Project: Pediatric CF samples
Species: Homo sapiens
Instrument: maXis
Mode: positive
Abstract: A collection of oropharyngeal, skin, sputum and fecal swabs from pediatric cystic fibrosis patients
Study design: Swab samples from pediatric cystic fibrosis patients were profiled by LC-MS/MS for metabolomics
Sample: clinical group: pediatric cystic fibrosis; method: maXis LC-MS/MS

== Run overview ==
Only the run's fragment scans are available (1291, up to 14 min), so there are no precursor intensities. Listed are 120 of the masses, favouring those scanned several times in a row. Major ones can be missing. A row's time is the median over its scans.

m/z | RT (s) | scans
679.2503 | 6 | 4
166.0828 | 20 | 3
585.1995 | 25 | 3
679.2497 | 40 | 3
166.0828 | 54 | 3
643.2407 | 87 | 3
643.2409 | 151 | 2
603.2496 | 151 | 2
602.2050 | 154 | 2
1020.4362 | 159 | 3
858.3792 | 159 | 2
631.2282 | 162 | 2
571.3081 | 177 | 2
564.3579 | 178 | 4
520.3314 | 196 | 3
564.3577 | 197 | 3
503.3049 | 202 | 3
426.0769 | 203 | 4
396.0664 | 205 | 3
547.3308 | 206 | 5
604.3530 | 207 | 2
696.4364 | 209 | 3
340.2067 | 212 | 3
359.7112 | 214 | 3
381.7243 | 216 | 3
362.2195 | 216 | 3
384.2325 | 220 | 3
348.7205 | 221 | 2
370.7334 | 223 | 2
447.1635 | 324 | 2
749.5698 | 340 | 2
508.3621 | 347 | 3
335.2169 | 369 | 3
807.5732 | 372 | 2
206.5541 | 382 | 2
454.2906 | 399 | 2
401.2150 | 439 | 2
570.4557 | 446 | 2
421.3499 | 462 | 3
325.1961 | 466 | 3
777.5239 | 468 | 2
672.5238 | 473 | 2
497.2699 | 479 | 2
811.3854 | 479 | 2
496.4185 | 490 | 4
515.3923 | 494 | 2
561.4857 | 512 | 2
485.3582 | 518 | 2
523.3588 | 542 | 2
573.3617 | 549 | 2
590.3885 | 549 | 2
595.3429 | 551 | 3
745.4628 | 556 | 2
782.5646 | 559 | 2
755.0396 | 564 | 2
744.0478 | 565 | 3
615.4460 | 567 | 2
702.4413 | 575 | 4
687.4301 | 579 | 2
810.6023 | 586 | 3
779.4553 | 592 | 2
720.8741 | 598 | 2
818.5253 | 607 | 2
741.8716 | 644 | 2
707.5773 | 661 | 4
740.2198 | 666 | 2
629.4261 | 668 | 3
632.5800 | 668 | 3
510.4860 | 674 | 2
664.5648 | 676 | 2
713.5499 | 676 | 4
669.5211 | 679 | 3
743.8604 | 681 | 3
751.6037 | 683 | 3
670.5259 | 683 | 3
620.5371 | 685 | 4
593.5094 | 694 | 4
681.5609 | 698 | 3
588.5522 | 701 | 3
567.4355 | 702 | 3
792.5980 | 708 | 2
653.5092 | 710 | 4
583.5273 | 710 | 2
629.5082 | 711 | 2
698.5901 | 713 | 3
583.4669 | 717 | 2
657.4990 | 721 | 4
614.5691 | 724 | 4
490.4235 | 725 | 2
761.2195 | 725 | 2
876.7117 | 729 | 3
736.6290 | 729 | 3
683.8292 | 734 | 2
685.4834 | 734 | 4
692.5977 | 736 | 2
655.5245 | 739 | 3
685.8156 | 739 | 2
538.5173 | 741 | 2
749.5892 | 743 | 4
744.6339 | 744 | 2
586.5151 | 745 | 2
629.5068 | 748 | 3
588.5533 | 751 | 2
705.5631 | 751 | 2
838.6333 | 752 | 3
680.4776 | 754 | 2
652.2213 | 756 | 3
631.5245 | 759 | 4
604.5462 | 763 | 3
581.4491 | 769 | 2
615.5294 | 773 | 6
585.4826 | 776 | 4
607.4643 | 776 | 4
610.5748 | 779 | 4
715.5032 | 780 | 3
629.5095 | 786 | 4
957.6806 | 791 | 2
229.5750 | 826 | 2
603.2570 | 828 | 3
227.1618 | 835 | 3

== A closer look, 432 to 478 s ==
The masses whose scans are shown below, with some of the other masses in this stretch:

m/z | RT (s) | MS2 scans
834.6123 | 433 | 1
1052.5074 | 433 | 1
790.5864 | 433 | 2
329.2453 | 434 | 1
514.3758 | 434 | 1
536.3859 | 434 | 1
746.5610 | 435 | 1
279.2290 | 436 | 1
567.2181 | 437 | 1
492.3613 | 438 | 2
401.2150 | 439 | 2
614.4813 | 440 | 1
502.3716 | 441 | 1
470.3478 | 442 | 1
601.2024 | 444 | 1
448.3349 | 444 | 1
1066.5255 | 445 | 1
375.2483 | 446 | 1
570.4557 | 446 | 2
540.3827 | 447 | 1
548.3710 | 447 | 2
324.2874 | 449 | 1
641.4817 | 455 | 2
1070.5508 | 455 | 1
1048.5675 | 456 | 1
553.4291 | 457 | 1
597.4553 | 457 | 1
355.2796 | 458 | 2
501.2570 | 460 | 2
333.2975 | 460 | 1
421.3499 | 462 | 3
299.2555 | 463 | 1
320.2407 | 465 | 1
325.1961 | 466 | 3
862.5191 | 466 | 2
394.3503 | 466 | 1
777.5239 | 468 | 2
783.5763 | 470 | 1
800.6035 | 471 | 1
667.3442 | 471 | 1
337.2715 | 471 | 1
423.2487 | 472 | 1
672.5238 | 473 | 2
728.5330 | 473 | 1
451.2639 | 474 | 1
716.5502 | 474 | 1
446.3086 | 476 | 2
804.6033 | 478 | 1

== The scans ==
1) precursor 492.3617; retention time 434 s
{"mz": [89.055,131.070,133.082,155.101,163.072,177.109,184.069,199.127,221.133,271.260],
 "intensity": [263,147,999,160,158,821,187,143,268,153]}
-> By mass alone: 131.070 C6H11O3+. No formula scored well. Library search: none.

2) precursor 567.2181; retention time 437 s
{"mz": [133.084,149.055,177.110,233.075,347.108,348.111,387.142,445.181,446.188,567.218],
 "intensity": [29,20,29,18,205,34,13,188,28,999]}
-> Likely formula C29H36O10 ([M+Na]+, ion C29H36NaO10+). Estimated probability 0.81.
Peaks:
m/z 347.108 C16H20NaO7+
m/z 445.181 C22H30NaO8+
m/z 446.188 C22H31NaO8+•
m/z 567.218 precursor

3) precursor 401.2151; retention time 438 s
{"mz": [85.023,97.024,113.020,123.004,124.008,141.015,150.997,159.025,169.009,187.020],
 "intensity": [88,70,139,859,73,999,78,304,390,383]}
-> Likely formula C20H32O8 ([M+H]+, ion C20H33O8+). Some main peaks are unassigned, so the spectrum may be mixed.

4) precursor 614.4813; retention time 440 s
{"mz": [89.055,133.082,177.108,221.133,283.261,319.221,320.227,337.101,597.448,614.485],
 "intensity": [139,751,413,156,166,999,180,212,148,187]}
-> Composition C31H68NO10+; not identified further. A better scan would help confirm this. Some main peaks are unassigned, so the spectrum may be mixed.

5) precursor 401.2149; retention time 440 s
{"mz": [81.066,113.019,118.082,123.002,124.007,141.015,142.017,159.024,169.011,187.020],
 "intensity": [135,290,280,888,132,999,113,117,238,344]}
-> Likely formula C20H32O8 ([M+H]+, ion C20H33O8+). Some main peaks are unassigned, so the spectrum may be mixed.

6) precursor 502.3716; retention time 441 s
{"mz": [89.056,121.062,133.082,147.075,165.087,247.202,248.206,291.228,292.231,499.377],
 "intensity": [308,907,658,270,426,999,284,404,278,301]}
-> Composition C27H52NO7+; not identified further. A better scan would help confirm this. Some main peaks are unassigned, so the spectrum may be mixed.

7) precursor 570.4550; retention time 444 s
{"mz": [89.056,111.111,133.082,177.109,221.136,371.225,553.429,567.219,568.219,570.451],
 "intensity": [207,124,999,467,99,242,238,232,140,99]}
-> Ion formula probably C29H64NO9+. Some main peaks are unassigned, so the spectrum may be mixed.

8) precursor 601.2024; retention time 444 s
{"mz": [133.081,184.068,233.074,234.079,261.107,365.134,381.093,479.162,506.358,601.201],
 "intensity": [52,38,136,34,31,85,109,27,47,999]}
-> Ion formula probably C32H34NaO10+. A better scan would help confirm this.

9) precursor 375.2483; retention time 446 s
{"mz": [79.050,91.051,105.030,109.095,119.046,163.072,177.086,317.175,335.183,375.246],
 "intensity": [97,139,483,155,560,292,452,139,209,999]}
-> No formula scored well. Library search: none.

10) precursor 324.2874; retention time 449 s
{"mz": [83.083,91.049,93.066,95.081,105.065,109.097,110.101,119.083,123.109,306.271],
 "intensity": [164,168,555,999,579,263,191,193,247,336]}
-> Ion formula probably C20H38NO2+. Some main peaks are unassigned, so the spectrum may be mixed.

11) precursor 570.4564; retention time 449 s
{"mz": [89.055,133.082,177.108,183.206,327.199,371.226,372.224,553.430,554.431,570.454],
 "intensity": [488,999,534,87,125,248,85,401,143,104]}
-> Ion formula probably C29H64NO9+. A better scan would help confirm this. Some main peaks are unassigned, so the spectrum may be mixed.

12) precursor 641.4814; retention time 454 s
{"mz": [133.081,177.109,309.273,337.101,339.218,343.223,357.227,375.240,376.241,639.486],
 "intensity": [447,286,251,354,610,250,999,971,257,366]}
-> Ion formula probably C33H69O11+. A better scan would help confirm this. Some main peaks are unassigned, so the spectrum may be mixed.

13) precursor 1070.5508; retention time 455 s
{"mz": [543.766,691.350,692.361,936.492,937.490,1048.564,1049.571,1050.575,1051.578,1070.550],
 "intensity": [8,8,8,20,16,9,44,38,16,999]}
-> Ion formula probably C57H77N9NaO8S+. Another ion of the same compound would help confirm this.

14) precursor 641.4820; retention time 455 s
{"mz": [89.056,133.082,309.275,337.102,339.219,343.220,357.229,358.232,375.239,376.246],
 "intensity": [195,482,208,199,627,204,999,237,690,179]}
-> Ion formula probably C33H69O11+. A better scan would help confirm this. Some main peaks are unassigned, so the spectrum may be mixed.

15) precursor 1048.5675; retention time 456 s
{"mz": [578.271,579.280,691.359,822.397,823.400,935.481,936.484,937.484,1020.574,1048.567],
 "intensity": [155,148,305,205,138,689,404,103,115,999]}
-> Tentatively CCC(C)C1NC(=O)C(Cc2c[nH]c3ccccc23)NC(=O)C(Cc2ccccc2)NC(=O)C(Cc2ccccc2)NC(=O)C2CCCN2C(=O)C(CC(C)C)NC(=O)C(CC(C)C)NC(=O)C(CCSC)NC1=O or a related isomer (C57H77N9O8S, [M+H]+). Estimated probability 0.51. Likely class: Carboxylic acids and derivatives.
Peaks:
m/z 936.484 C55H66N7O5S+
m/z 1020.574 C56H78N9O7S+
m/z 1048.567 precursor
Structure candidates for C57H77N9O8S [M+H]+, most likely first:
0.18 CCC(C)C1NC(=O)C(Cc2c[nH]c3ccccc23)NC(=O)C(Cc2ccccc2)NC(=O)C(Cc2ccccc2)NC(=O)C2CCCN2C(=O)C(CC(C)C)NC(=O)C(CC(C)C)NC(=O)C(CCSC)NC1=O
0.08 CCC(C)C1NC(=O)C(Cc2c[nH]c3ccccc23)NC(=O)C(Cc2ccccc2)NC(=O)C(Cc2ccccc2)NC(=O)C2CCCN2C(=O)C(C(C)CC)NC(=O)C(C(C)CC)NC(=O)C(CCSC)NC1=O (in silico)
0.74 other

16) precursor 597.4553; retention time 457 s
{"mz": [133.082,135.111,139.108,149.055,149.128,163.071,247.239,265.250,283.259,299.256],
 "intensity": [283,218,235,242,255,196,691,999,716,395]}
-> Ion formula probably C31H65O10+. A better scan would help confirm this. Some main peaks are unassigned, so the spectrum may be mixed.

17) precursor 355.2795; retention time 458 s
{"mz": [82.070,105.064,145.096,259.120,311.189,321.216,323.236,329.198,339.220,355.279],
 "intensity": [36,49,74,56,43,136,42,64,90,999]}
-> No formula scored well. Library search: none.

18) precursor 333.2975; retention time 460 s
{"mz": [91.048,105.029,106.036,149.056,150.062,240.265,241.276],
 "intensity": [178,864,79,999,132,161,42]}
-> Ion formula probably C19H41O4+. A better scan would help confirm this. Some main peaks are unassigned, so the spectrum may be mixed.

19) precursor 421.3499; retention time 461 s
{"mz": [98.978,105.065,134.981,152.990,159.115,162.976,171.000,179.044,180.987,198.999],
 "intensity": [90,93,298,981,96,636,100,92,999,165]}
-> By mass alone: 105.065 C3H9N2O2+. No formula scored well. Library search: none.

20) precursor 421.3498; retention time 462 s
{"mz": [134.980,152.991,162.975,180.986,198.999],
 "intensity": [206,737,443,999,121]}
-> Ion formula probably C23H49O6+. Another ion of the same compound would help confirm this. Some main peaks are unassigned, so the spectrum may be mixed.

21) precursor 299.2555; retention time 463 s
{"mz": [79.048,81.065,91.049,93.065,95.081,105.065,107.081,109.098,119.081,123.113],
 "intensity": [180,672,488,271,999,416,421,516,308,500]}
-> No formula scored well. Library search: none.

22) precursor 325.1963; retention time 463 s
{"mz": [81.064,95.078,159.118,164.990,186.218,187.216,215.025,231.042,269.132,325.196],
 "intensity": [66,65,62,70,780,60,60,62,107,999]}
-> Ion formula probably C16H30NaO5+. Another ion of the same compound would help confirm this.

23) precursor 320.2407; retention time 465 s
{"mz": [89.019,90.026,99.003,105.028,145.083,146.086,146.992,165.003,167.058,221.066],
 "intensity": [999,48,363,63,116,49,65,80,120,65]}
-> Ion formula probably C16H34NO5+. A better scan would help confirm this. Some main peaks are unassigned, so the spectrum may be mixed.

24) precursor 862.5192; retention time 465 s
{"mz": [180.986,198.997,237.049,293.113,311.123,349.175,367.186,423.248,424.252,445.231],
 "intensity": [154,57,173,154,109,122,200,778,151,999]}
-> [2M+NH4]+ of C20H39O7P; best candidate, uncertain: dibutyl 2-dibutoxyphosphorylbutanedioate, CCCCOC(=O)CC(C(=O)OCCCC)P(=O)(OCCCC)OCCCC. Another ion of the same compound would help confirm this. Estimated probability 0.55.
Peaks:
m/z 293.113 C12H22O6P+
m/z 311.123 C12H24O7P+
m/z 349.175 C16H30O6P+
m/z 367.186 C16H32O7P+
m/z 423.248 C20H40O7P+
m/z 445.231 C21H35NO9+•

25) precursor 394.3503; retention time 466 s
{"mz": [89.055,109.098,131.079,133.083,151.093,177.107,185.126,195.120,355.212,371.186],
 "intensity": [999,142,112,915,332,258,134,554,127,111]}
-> Ion formula probably C21H48NO5+. A better scan would help confirm this. Some main peaks are unassigned, so the spectrum may be mixed.

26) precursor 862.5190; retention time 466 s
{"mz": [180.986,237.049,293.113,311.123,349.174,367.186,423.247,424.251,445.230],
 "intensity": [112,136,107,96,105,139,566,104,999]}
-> [2M+NH4]+ of C20H39O7P; best candidate, uncertain: dibutyl 2-dibutoxyphosphorylbutanedioate, CCCCOC(=O)CC(C(=O)OCCCC)P(=O)(OCCCC)OCCCC. Another ion of the same compound would help confirm this. Estimated probability 0.53.
Peaks:
m/z 293.113 C12H22O6P+
m/z 311.123 C12H24O7P+
m/z 367.186 C16H32O7P+
m/z 445.230 C21H35NO9+•

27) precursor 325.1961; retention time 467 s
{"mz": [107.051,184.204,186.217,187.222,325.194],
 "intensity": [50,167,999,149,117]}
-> Ion formula probably C16H30NaO5+. Another ion of the same compound would help confirm this. Some main peaks are unassigned, so the spectrum may be mixed.

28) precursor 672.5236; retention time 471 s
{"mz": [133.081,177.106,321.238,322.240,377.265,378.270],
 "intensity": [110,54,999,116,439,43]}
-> Ion formula probably C34H74NO11+. A better scan would help confirm this. Some main peaks are unassigned, so the spectrum may be mixed.

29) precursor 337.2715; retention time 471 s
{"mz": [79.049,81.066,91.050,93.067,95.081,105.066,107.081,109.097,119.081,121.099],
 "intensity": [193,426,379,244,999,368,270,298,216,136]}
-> Ion formula probably C21H37O3+. The call may need more than this one scan. Some main peaks are unassigned, so the spectrum may be mixed.

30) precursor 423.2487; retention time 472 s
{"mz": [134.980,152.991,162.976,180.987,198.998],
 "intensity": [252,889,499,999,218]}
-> Ion formula probably C20H40O7P+. Another ion of the same compound would help confirm this. Some main peaks are unassigned, so the spectrum may be mixed.

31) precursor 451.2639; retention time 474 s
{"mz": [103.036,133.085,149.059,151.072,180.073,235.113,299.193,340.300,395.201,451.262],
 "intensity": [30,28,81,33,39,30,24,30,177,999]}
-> Neutral losses: C4H8 to 395.201. No formula scored well. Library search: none.

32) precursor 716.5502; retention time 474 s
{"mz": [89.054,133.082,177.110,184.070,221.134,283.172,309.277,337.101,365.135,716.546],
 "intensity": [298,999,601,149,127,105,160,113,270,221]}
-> Ion formula probably C36H78NO12+. A better scan would help confirm this. Some main peaks are unassigned, so the spectrum may be mixed.

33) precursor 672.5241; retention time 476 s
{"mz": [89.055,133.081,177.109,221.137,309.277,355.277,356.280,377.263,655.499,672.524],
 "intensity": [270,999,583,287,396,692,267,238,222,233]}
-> Ion formula probably C34H74NO11+. A better scan would help confirm this. Some main peaks are unassigned, so the spectrum may be mixed.

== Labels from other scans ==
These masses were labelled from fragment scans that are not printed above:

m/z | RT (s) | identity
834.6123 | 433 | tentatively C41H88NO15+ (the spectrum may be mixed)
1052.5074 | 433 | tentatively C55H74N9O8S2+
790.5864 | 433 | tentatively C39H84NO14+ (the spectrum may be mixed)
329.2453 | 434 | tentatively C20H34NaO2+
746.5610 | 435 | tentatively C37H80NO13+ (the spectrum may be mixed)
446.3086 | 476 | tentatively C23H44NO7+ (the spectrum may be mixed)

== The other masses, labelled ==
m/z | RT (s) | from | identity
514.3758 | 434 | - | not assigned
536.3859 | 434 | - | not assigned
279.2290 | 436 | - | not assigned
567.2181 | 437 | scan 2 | probably C29H36O10 [M+Na]+
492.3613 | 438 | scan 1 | not assigned
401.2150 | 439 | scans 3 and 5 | probably C20H32O8 [M+H]+ (the spectrum may be mixed)
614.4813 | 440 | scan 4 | probably C31H68NO10+ (the spectrum may be mixed)
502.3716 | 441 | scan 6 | probably C27H52NO7+ (the spectrum may be mixed)
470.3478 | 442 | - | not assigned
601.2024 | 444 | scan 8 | tentatively C32H34NaO10+
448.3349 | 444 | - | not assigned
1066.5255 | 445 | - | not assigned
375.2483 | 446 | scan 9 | not assigned
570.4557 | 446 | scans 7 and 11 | tentatively C29H64NO9+ (the spectrum may be mixed)
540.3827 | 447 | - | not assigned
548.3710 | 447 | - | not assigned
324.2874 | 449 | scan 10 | tentatively C20H38NO2+ (the spectrum may be mixed)
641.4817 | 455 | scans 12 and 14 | tentatively C33H69O11+ (the spectrum may be mixed)
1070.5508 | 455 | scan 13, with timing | probably [M+Na]+ of the molecule that gives 1048.5675 (C57H77N9O8S)
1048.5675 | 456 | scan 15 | tentatively CCC(C)C1NC(=O)C(Cc2c[nH]c3ccccc23)NC(=O)C(Cc2ccccc2)NC(=O)C(Cc2ccccc2)NC(=O)C2CCCN2C(=O)C(CC(C)C)NC(=O)C(CC(C)C)NC(=O)C(CCSC)NC1=O or an isomer, C57H77N9O8S [M+H]+
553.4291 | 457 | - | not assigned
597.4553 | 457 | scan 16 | tentatively C31H65O10+ (the spectrum may be mixed)
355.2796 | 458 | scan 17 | not assigned
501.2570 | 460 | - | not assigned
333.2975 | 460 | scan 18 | tentatively C19H41O4+ (the spectrum may be mixed)
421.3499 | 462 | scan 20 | tentatively C23H49O6+ (the spectrum may be mixed)
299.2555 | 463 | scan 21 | not assigned
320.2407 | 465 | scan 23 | tentatively C16H34NO5+ (the spectrum may be mixed)
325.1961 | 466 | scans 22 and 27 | tentatively C16H30NaO5+
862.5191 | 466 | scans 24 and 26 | tentatively dibutyl 2-dibutoxyphosphorylbutanedioate, C20H39O7P [2M+NH4]+, usually a lab contaminant
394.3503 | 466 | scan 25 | tentatively C21H48NO5+ (the spectrum may be mixed)
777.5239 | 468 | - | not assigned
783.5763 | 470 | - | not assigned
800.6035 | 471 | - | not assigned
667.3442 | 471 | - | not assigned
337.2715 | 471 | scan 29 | tentatively C21H37O3+ (the spectrum may be mixed)
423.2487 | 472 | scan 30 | tentatively C20H40O7P+ (the spectrum may be mixed)
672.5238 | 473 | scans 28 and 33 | tentatively C34H74NO11+ (the spectrum may be mixed)
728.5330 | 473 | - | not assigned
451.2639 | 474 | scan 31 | not assigned
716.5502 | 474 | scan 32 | tentatively C36H78NO12+ (the spectrum may be mixed)
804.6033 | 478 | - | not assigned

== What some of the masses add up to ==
- At 456 s, 2 masses probably come from one molecule, tentatively CCC(C)C1NC(=O)C(Cc2c[nH]c3ccccc23)NC(=O)C(Cc2ccccc2)NC(=O)C(Cc2ccccc2)NC(=O)C2CCCN2C(=O)C(CC(C)C)NC(=O)C(CC(C)C)NC(=O)C(CCSC)NC1=O or an isomer (C57H77N9O8S): 1048.5675 [M+H]+ and 1070.5508 [M+Na]+.